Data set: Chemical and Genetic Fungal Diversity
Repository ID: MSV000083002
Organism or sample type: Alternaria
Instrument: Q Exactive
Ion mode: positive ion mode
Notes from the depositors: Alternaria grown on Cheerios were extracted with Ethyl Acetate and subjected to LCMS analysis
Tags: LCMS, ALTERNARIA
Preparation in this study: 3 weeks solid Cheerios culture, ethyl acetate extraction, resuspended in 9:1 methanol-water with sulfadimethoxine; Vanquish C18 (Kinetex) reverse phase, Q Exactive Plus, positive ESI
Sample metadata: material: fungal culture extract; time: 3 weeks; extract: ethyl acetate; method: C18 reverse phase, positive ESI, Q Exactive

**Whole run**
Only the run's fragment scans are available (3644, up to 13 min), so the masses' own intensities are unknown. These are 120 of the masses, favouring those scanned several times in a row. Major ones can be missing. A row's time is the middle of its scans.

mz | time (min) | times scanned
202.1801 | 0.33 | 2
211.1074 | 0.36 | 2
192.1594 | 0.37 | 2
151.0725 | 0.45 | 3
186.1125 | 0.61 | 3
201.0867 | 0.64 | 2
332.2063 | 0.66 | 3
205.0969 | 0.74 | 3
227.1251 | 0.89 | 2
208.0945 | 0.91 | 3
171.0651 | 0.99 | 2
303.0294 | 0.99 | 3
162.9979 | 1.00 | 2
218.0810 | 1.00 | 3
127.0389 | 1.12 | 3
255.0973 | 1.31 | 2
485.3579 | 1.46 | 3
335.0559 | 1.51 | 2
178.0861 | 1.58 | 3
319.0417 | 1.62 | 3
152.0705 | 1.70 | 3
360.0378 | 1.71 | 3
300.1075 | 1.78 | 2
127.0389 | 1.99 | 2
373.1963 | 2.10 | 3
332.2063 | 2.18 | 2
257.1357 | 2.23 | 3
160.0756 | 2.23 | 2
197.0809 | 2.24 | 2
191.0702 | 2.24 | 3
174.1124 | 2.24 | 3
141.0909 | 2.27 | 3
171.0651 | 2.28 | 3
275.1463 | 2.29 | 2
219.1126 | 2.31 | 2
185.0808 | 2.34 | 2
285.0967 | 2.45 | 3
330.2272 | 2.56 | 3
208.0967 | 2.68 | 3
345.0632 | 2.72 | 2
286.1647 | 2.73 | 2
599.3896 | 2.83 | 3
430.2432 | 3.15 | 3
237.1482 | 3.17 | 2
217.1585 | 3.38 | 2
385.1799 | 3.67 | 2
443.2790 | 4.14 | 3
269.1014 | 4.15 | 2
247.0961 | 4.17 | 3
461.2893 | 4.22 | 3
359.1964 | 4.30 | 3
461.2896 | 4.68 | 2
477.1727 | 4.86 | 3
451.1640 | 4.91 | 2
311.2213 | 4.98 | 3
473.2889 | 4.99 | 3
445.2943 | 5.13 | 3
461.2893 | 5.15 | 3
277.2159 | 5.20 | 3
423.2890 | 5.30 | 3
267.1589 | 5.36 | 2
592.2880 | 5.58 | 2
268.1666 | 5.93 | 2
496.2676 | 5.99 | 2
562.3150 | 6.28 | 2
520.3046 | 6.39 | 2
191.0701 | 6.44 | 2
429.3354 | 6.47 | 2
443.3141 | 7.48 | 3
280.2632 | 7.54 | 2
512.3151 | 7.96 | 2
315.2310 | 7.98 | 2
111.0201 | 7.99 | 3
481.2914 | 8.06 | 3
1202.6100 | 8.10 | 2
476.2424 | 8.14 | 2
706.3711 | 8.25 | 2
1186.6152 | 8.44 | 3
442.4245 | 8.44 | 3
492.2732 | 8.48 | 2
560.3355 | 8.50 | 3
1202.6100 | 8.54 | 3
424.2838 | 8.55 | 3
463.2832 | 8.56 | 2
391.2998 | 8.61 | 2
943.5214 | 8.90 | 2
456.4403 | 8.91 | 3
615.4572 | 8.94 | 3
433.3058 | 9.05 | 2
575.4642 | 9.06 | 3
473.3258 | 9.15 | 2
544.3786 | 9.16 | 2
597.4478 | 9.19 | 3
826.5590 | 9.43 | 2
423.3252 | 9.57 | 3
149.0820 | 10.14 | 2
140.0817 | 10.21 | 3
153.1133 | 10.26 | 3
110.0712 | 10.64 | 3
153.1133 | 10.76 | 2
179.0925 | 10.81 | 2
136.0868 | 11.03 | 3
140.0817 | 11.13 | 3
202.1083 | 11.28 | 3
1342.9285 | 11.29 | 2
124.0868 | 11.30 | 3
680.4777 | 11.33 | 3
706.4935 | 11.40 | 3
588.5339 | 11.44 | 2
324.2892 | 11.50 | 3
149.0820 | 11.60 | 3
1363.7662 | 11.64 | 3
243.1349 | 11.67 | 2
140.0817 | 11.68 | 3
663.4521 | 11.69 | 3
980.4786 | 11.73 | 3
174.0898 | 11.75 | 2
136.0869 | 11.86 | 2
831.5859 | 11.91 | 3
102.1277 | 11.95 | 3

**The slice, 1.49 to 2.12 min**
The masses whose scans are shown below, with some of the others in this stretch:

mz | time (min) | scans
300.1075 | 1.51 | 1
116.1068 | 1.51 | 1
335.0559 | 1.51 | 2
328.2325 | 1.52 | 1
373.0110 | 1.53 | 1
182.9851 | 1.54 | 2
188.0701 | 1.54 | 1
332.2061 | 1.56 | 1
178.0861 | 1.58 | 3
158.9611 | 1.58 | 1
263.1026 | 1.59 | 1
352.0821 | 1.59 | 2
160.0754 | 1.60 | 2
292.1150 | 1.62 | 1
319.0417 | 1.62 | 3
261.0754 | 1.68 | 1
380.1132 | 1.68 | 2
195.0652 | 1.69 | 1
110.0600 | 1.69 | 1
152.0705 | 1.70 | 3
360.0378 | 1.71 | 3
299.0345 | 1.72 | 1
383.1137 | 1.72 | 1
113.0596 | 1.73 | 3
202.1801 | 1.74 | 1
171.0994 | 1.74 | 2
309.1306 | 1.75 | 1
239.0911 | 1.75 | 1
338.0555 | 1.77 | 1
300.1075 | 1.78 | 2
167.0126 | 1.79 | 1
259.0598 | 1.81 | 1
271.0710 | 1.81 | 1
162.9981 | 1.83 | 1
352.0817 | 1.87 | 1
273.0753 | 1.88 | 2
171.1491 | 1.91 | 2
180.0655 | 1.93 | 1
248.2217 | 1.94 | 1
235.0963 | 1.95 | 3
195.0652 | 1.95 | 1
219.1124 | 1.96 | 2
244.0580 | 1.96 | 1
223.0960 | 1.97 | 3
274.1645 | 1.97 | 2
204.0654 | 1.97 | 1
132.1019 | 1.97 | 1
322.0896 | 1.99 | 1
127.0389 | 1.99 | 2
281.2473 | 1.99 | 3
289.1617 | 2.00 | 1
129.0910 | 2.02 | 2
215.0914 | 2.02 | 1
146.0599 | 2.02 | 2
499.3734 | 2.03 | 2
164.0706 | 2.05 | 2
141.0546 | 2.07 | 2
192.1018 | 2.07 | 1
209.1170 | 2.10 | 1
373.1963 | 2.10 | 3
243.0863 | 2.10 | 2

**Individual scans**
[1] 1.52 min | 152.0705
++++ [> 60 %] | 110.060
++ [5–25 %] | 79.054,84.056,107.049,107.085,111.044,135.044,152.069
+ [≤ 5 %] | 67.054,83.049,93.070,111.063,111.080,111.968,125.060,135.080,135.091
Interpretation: [M+H]+ of C8H9NO2; best candidate, uncertain: Acetaminophen, CC(=O)Nc1ccc(O)cc1. Estimated probability 0.51.
Peaks: 79.054 C6H7+ | 83.049 C5H7O+ | 93.070 C7H9+ | 107.049 C7H7O+ | 110.060 C6H8NO+ | 111.044 C6H7O2+ | 135.044 C8H7O2+ | 152.069 C8H10NO2+ (precursor)
Possible structures for C8H9NO2 [M+H]+ (probability): 0.51 Acetaminophen, CC(=O)Nc1ccc(O)cc1 | 0.13 3-Acetamidophenol, CC(=O)Nc1cccc(O)c1 | 0.03 N-(6-oxocyclohexa-1,4-dien-1-yl)acetamide, CC(=O)NC1=CCC=CC1=O | 0.33 something else

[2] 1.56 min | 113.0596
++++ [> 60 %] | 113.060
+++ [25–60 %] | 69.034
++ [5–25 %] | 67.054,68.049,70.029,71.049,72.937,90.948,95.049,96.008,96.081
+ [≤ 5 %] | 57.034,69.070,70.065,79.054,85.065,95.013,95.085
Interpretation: The ion is C6H9O2+. Estimated probability 1.00.
Peaks: 67.054 C5H7+ | 69.034 C4H5O+ | 69.070 C5H9+ | 71.049 C4H7O+ | 85.065 C5H9O+ | 95.049 C6H7O+ | 113.060 C6H9O2+ (precursor)
Possible structures for C6H10O3 [M+H-H2O]+ (probability): 0.14 (Hydroxyethyl)methacrylate, C=C(C)C(=O)OCCO | 0.86 something else

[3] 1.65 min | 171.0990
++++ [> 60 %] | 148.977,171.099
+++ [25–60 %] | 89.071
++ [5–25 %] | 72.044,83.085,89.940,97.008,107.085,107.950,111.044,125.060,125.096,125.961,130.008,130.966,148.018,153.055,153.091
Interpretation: Fragments with one fitting formula: 125.060 C7H9O2+, 111.044 C6H7O2+.

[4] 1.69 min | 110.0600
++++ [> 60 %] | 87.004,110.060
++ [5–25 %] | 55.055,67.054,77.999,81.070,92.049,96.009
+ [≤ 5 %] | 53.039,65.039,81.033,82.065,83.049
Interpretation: Likely formula C6H7NO ([M+H]+, ion C6H8NO+).

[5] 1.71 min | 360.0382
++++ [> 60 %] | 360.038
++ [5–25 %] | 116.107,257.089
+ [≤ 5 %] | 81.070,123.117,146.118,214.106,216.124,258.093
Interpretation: Fragments with one fitting formula: 146.118 C7H16NO2+, 123.117 C9H15+, 116.107 C6H14NO+, 81.070 C6H9+.

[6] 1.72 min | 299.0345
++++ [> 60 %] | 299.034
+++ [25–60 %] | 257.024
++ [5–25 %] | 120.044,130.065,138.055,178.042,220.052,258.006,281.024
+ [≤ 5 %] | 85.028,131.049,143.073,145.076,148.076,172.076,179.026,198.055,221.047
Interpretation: The ion is C13H13Cl2N2O2+. Estimated probability 0.93.
Peaks: 85.028 C4H5O2+ | 120.044 C7H6NO+ | 130.065 C9H8N+ | 131.049 C9H7O+ | 138.055 C7H8NO2+ | 145.076 C9H9N2+ | 148.076 C9H10NO+ | 172.076 C11H10NO+ | 178.042 C10H9ClN+ | 179.026 C10H8ClO+ | 220.052 C12H11ClNO+ | 221.047 C11H10ClN2O+ | 257.024 C11H11Cl2N2O+ | 281.024 C13H11Cl2N2O+ | 299.034 C13H13Cl2N2O2+ (precursor)

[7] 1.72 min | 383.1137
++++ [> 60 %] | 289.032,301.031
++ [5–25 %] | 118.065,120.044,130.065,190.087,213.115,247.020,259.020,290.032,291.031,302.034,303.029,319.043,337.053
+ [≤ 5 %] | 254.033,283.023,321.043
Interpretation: Fragments with one fitting formula: 130.065 C9H8N+, 118.065 C8H8N+.

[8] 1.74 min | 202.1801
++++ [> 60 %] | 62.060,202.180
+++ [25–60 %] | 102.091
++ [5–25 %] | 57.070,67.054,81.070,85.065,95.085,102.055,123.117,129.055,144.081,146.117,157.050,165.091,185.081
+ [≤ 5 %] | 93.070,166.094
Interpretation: Likely formula C11H23NO2 ([M+H]+, ion C11H24NO2+). Estimated probability 0.98.
Peaks: 57.070 C4H9+ | 62.060 C2H8NO+ | 67.054 C5H7+ | 81.070 C6H9+ | 85.065 C5H9O+ | 93.070 C7H9+ | 95.085 C7H11+ | 102.055 C4H8NO2+ | 102.091 C5H12NO+ | 123.117 C9H15+ | 146.117 C7H16NO2+ | 202.180 C11H24NO2+ (precursor)
Possible structures for C11H23NO2 [M+H]+ (probability): 0.48 N-(2-hydroxyethyl)nonanamide, CCCCCCCCC(=O)NCCO | 0.07 4-Hydroxy-1-(2-hydroxyethyl)-2,2,6,6-tetramethylpiperidine, CC1(C)CC(O)CC(C)(C)N1CCO | 0.05 N-(2-hydroxyethyl)-7-methyloctanamide, CC(C)CCCCCC(=O)NCCO | 0.40 something else

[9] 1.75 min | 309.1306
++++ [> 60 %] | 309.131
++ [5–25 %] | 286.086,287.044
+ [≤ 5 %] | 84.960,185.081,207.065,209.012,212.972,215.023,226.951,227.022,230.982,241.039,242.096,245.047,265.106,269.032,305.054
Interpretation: The ion is C14H22NaO6+. A better scan would help confirm this.

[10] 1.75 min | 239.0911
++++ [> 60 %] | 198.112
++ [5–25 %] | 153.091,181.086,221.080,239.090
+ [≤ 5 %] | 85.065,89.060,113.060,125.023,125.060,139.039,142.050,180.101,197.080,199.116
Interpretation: Likely formula C12H14O5 ([M+H]+, ion C12H15O5+). Much of the strong signal is not assigned to this ion.

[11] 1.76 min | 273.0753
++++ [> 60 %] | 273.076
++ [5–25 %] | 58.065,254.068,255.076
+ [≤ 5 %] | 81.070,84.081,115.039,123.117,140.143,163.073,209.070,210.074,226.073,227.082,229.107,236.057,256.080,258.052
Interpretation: Ion formula probably C15H13O5+. A better scan would help confirm this.

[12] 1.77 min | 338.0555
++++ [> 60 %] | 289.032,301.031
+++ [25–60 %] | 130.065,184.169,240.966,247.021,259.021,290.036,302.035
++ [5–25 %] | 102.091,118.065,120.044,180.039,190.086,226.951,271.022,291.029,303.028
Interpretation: Reads as inorganic or metal-containing ion. A better scan would help confirm this. Estimated probability 0.78.

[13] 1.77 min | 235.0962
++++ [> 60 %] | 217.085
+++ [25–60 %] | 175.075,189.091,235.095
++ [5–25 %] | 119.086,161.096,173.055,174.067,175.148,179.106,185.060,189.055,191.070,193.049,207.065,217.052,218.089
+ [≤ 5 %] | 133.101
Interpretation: Likely formula C13H14O4 ([M+H]+, ion C13H15O4+). Estimated probability 0.82.
Peaks: 119.086 C9H11+ | 133.101 C10H13+ | 161.096 C11H13O+ | 174.067 C11H10O2+• | 175.075 C11H11O2+ | 179.106 C11H15O2+ | 185.060 C12H9O2+ | 189.055 C11H9O3+ | 189.091 C12H13O2+ | 191.070 C11H11O3+ | 193.049 C10H9O4+ | 207.065 C11H11O4+ | 217.085 C13H13O3+ | 235.095 C13H15O4+ (precursor)

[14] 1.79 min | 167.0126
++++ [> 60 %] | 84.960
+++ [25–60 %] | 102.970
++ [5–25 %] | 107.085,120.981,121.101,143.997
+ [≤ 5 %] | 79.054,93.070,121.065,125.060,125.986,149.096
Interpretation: Reads as inorganic or metal-containing ion. Estimated probability 0.80.

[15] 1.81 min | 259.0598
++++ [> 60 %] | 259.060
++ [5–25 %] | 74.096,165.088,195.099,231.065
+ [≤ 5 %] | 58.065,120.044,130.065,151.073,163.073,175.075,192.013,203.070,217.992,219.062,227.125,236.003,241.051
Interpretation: The ion is C14H11O5+. A better scan would help confirm this.

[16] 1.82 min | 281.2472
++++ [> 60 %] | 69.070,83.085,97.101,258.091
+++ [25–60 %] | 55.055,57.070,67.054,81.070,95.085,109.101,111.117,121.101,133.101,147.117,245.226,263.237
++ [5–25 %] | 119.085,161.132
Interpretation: The ion is C18H33O2+. Estimated probability 1.00. Class: Fatty Acyls.
Peaks: 55.055 C4H7+ | 57.070 C4H9+ | 67.054 C5H7+ | 69.070 C5H9+ | 81.070 C6H9+ | 83.085 C6H11+ | 95.085 C7H11+ | 97.101 C7H13+ | 109.101 C8H13+ | 111.117 C8H15+ | 119.085 C9H11+ | 133.101 C10H13+ | 147.117 C11H15+ | 245.226 C18H29+ | 263.237 C18H31O+

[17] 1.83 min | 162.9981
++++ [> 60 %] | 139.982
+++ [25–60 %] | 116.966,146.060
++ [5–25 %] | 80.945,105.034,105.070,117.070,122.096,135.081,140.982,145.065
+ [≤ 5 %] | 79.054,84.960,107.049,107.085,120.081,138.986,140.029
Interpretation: Reads as inorganic or metal-containing ion. A better scan would help confirm this. Estimated probability 0.78.

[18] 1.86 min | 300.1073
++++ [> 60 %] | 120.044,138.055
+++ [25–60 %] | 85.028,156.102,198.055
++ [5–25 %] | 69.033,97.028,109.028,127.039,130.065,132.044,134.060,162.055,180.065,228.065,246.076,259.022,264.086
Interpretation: Tentatively O=C(O)c1ccccc1NC1OC(CO)C(O)C(O)C1O or a related isomer (C13H17NO7, [M+H]+). Estimated probability 0.52.
Peaks: 69.033 C4H5O+ | 85.028 C4H5O2+ | 97.028 C5H5O2+ | 109.028 C6H5O2+ | 120.044 C7H6NO+ | 127.039 C6H7O3+ | 130.065 C9H8N+ | 132.044 C8H6NO+ | 134.060 C8H8NO+ | 138.055 C7H8NO2+ | 156.102 C8H14NO2+ | 162.055 C9H8NO2+ | 180.065 C9H10NO3+ | 198.055 C12H8NO2+ | 228.065 C13H10NO3+ | 246.076 C13H12NO4+ | 264.086 C13H14NO5+
Possible structures for C13H17NO7 [M+H]+ (probability): 0.35 O=C(O)c1ccccc1NC1OC(CO)C(O)C(O)C1O | 0.06 anthraniloyl-O-glucose, Nc1ccccc1C(=O)OC1OC(CO)C(O)C(O)C1O | 0.04 2-[(3,4,5,6-tetrahydroxy-2-oxohexyl)amino]benzoic acid, O=C(O)c1ccccc1NCC(=O)C(O)C(O)C(O)CO | 0.55 something else

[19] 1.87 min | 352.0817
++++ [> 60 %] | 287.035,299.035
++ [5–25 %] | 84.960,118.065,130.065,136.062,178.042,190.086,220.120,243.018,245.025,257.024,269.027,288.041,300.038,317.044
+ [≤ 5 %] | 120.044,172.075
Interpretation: [M+NH4]+ of C13H16Cl2N2O4; best candidate, uncertain: CC(=O)Nc1ccc(C(O)C(CO)NC(=O)C(Cl)Cl)cc1. Estimated probability 0.66.
Peaks: 84.960 CH3Cl2+ | 118.065 C8H8N+ | 120.044 C7H6NO+ | 130.065 C9H8N+ | 172.075 C11H10NO+ | 178.042 C10H9ClN+ | 190.086 C11H12NO2+ | 243.018 C8H13Cl2O4+ | 257.024 C11H11Cl2N2O+ | 287.035 C12H13Cl2N2O2+ | 299.035 C13H13Cl2N2O2+ | 317.044 C13H15Cl2N2O3+
Possible structures for C13H16Cl2N2O4 [M+NH4]+ (probability): 0.66 CC(=O)Nc1ccc(C(O)C(CO)NC(=O)C(Cl)Cl)cc1 | 0.03 CC(=O)Nc1cccc(C(O)C(CO)NC(=O)C(Cl)Cl)c1 (in silico) | 0.31 something else

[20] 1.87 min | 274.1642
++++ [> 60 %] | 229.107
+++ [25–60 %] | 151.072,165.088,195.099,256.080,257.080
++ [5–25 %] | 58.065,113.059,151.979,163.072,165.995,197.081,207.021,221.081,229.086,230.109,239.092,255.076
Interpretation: Likely formula C13H20O5 ([M+NH4]+, ion C13H24NO5+).

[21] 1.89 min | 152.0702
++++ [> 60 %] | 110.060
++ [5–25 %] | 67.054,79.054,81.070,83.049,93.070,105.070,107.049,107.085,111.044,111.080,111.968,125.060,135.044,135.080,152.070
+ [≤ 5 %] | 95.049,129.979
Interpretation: The ion is C8H10NO2+. Estimated probability 1.00.
Peaks: 67.054 C5H7+ | 79.054 C6H7+ | 81.070 C6H9+ | 83.049 C5H7O+ | 93.070 C7H9+ | 95.049 C6H7O+ | 107.049 C7H7O+ | 110.060 C6H8NO+ | 111.044 C6H7O2+ | 125.060 C7H9O2+ | 135.044 C8H7O2+ | 152.070 C8H10NO2+ (precursor)

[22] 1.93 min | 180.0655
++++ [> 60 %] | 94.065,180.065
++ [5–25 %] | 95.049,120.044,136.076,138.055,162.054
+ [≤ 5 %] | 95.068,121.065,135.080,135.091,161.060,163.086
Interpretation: Tentatively 4-Acetamidobenzoic acid, CC(=O)Nc1ccc(C(=O)O)cc1 or a related isomer (C9H9NO3, [M+H]+). Estimated probability 0.62.
Peaks: 94.065 C6H8N+ | 95.049 C6H7O+ | 120.044 C7H6NO+ | 136.076 C8H10NO+ | 138.055 C7H8NO2+ | 162.054 C9H8NO2+ | 180.065 C9H10NO3+ (precursor)
Possible structures for C9H9NO3 [M+H]+ (probability): 0.49 4-Acetamidobenzoic acid, CC(=O)Nc1ccc(C(=O)O)cc1 | 0.51 something else

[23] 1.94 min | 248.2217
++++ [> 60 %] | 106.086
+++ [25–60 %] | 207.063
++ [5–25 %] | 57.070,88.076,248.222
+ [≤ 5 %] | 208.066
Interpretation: Likely formula C13H29NO3 ([M+H]+, ion C13H30NO3+). Estimated probability 0.78. Class: Organonitrogen compounds.
Peaks: 57.070 C4H9+ | 88.076 C4H10NO+ | 106.086 C4H12NO2+ | 248.222 C13H30NO3+ (precursor)

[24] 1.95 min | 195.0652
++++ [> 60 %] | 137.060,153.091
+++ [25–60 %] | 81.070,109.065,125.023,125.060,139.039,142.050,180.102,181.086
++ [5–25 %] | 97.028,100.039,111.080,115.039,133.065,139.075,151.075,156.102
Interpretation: Likely formula C10H10O4 ([M+H]+, ion C10H11O4+). Estimated probability 0.80.
Peaks: 81.070 C6H9+ | 97.028 C5H5O2+ | 109.065 C7H9O+ | 111.080 C7H11O+ | 115.039 C5H7O3+ | 125.023 C6H5O3+ | 125.060 C7H9O2+ | 133.065 C9H9O+ | 137.060 C8H9O2+ | 139.039 C7H7O3+ | 139.075 C8H11O2+ | 151.075 C9H11O2+

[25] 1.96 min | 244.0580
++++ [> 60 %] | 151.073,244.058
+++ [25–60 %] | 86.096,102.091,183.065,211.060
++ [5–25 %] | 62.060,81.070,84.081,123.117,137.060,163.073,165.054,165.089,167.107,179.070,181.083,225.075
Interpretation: Fragments with one fitting formula: 137.060 C8H9O2+, 102.091 C5H12NO+, 86.096 C5H12N+, 84.081 C5H10N+, 81.070 C6H9+, 62.060 C2H8NO+. Commonly read as 86.096 (leucine or isoleucine immonium), though other structures fit.

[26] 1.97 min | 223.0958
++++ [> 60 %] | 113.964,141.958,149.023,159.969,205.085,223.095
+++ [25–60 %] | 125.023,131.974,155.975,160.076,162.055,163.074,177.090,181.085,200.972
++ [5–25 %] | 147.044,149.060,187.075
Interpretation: Precursor loses H2O to 205.085, C2H2O to 181.085, CH2O2 to 177.090, C2H4O2 to 163.074. Fragments with one fitting formula: 125.023 C6H5O3+.

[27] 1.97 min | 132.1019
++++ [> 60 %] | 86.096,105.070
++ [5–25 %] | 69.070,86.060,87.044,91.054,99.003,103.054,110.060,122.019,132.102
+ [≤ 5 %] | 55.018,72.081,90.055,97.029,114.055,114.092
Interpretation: Likely formula C6H13NO2 ([M+H]+, ion C6H14NO2+).

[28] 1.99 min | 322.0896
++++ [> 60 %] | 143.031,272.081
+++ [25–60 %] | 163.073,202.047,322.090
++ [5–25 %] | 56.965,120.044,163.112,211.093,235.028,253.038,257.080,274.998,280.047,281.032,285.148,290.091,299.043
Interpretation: Likely formula C13H17NO7 ([M+Na]+, ion C13H17NNaO7+).

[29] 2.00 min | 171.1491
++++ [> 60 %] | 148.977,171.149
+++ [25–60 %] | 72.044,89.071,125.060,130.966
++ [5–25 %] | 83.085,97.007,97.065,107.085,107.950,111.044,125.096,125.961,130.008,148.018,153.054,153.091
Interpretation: The ion is C9H19N2O+. A better scan would help confirm this. Much of the strong signal is not assigned to this ion.

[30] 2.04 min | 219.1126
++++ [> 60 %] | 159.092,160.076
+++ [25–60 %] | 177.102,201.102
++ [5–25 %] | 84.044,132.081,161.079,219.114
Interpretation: Likely formula C12H14N2O2 ([M+H]+, ion C12H15N2O2+). Estimated probability 1.00. Class: Indoles and derivatives.
Peaks: 84.044 C4H6NO+ | 132.081 C9H10N+ | 159.092 C10H11N2+ | 160.076 C10H10NO+ | 177.102 C10H13N2O+ | 201.102 C12H13N2O+ | 219.114 C12H15N2O2+ (precursor)
Possible structures for C12H14N2O2 [M+H]+ (probability): 0.11 N-Acetylserotonin, CC(=O)NCCc1c[nH]c2ccc(O)cc12 | 0.03 3a-acetoxyl-1,2,3,3a,8,8a-hexahydropyrrolo-[2,3-b]indol, CC(=O)OC12CCNC1Nc1ccccc12 | 0.86 something else

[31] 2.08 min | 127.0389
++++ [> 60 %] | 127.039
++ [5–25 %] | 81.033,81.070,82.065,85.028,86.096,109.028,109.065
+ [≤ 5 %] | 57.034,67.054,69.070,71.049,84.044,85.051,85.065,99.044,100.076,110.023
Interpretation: Precursor loses H2O to 109.028, CO to 99.044, C2H2O to 85.028, CH2O2 to 81.033. Fragments with one fitting formula: 109.028 C6H5O2+, 99.044 C5H7O2+, 85.028 C4H5O2+, 81.033 C5H5O+, 71.049 C4H7O+, 67.054 C5H7+, 57.034 C3H5O+.

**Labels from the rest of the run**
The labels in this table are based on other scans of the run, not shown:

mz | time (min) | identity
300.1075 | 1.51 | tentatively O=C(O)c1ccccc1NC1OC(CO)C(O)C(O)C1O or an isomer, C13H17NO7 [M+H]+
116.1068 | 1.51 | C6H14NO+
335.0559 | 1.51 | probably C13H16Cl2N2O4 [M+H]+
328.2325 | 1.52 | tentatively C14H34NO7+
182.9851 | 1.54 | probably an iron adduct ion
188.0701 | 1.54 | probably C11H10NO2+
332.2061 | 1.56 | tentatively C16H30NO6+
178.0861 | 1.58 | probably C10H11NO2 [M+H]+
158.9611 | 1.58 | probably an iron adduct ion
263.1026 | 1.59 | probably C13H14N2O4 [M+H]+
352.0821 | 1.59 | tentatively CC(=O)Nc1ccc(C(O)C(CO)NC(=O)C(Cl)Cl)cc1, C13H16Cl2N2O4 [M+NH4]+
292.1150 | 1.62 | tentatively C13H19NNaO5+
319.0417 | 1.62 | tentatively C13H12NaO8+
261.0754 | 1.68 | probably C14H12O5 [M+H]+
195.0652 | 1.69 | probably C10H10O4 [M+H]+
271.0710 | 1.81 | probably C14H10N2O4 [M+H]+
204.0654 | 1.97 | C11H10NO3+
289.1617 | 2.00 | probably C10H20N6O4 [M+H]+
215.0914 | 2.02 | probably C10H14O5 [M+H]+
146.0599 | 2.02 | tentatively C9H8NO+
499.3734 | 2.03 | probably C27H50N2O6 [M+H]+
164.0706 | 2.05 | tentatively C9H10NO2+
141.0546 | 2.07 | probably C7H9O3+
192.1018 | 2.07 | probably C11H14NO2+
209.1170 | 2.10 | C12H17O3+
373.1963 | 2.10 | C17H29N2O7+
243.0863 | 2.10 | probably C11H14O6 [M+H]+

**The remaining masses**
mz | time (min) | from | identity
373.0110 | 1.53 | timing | probably [M+K]+ of the molecule that gives 352.0821 (tentatively CC(=O)Nc1ccc(C(O)C(CO)NC(=O)C(Cl)Cl)cc1)
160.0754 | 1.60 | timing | probably [M+H-H2O]+ of the molecule that gives 178.0861 (C10H11NO2)
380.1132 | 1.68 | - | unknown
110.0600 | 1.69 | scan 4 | probably C6H7NO [M+H]+
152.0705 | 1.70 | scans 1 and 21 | tentatively Acetaminophen, C8H9NO2 [M+H]+
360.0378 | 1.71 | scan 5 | unknown
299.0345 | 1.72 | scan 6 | C13H13Cl2N2O2+
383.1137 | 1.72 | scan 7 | unknown
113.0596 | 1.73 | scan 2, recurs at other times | C6H9O2+ (perhaps background, or a peak's tail)
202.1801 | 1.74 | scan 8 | probably C11H23NO2 [M+H]+
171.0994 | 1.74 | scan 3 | unknown
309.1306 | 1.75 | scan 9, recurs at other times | probably C14H22NaO6+ (perhaps background, or a peak's tail)
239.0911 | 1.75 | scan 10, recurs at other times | probably C12H14O5 [M+H]+ (the spectrum may be mixed) (perhaps background, or a peak's tail)
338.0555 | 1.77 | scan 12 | probably an inorganic or metal-containing ion
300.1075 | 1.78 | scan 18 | tentatively O=C(O)c1ccccc1NC1OC(CO)C(O)C(O)C1O or an isomer, C13H17NO7 [M+H]+
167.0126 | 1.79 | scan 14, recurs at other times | probably an inorganic or metal-containing ion (perhaps background, or a peak's tail)
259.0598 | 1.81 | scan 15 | probably C14H11O5+
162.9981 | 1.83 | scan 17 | probably an inorganic or metal-containing ion
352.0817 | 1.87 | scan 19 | tentatively CC(=O)Nc1ccc(C(O)C(CO)NC(=O)C(Cl)Cl)cc1, C13H16Cl2N2O4 [M+NH4]+
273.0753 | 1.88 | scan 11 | tentatively C15H13O5+
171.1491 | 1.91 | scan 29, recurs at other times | probably C9H19N2O+ (the spectrum may be mixed) (perhaps background, or a peak's tail)
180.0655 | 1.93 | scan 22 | tentatively 4-Acetamidobenzoic acid or an isomer, C9H9NO3 [M+H]+
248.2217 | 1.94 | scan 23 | probably C13H29NO3 [M+H]+
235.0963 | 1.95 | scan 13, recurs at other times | probably C13H14O4 [M+H]+ (perhaps background, or a peak's tail)
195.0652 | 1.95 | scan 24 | probably C10H10O4 [M+H]+
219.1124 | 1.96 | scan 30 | probably C12H14N2O2 [M+H]+
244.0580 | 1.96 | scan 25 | unknown
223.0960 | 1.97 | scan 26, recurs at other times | unknown (perhaps background, or a peak's tail)
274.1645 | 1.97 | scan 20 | probably C13H20O5 [M+NH4]+
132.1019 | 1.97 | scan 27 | probably C6H13NO2 [M+H]+
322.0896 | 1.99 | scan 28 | probably C13H17NO7 [M+Na]+
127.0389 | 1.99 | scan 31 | unknown
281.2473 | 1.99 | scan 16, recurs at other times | C18H33O2+ (perhaps background, or a peak's tail)
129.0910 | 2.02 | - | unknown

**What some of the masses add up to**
- At 1.58 min, 2 masses probably come from one molecule, C10H11NO2: 178.0861 [M+H]+ and 160.0754 [M+H-H2O]+.
- At 1.59 min, 2 masses probably come from one molecule, tentatively CC(=O)Nc1ccc(C(O)C(CO)NC(=O)C(Cl)Cl)cc1 (C13H16Cl2N2O4): 352.0821 [M+NH4]+ and 373.0110 [M+K]+.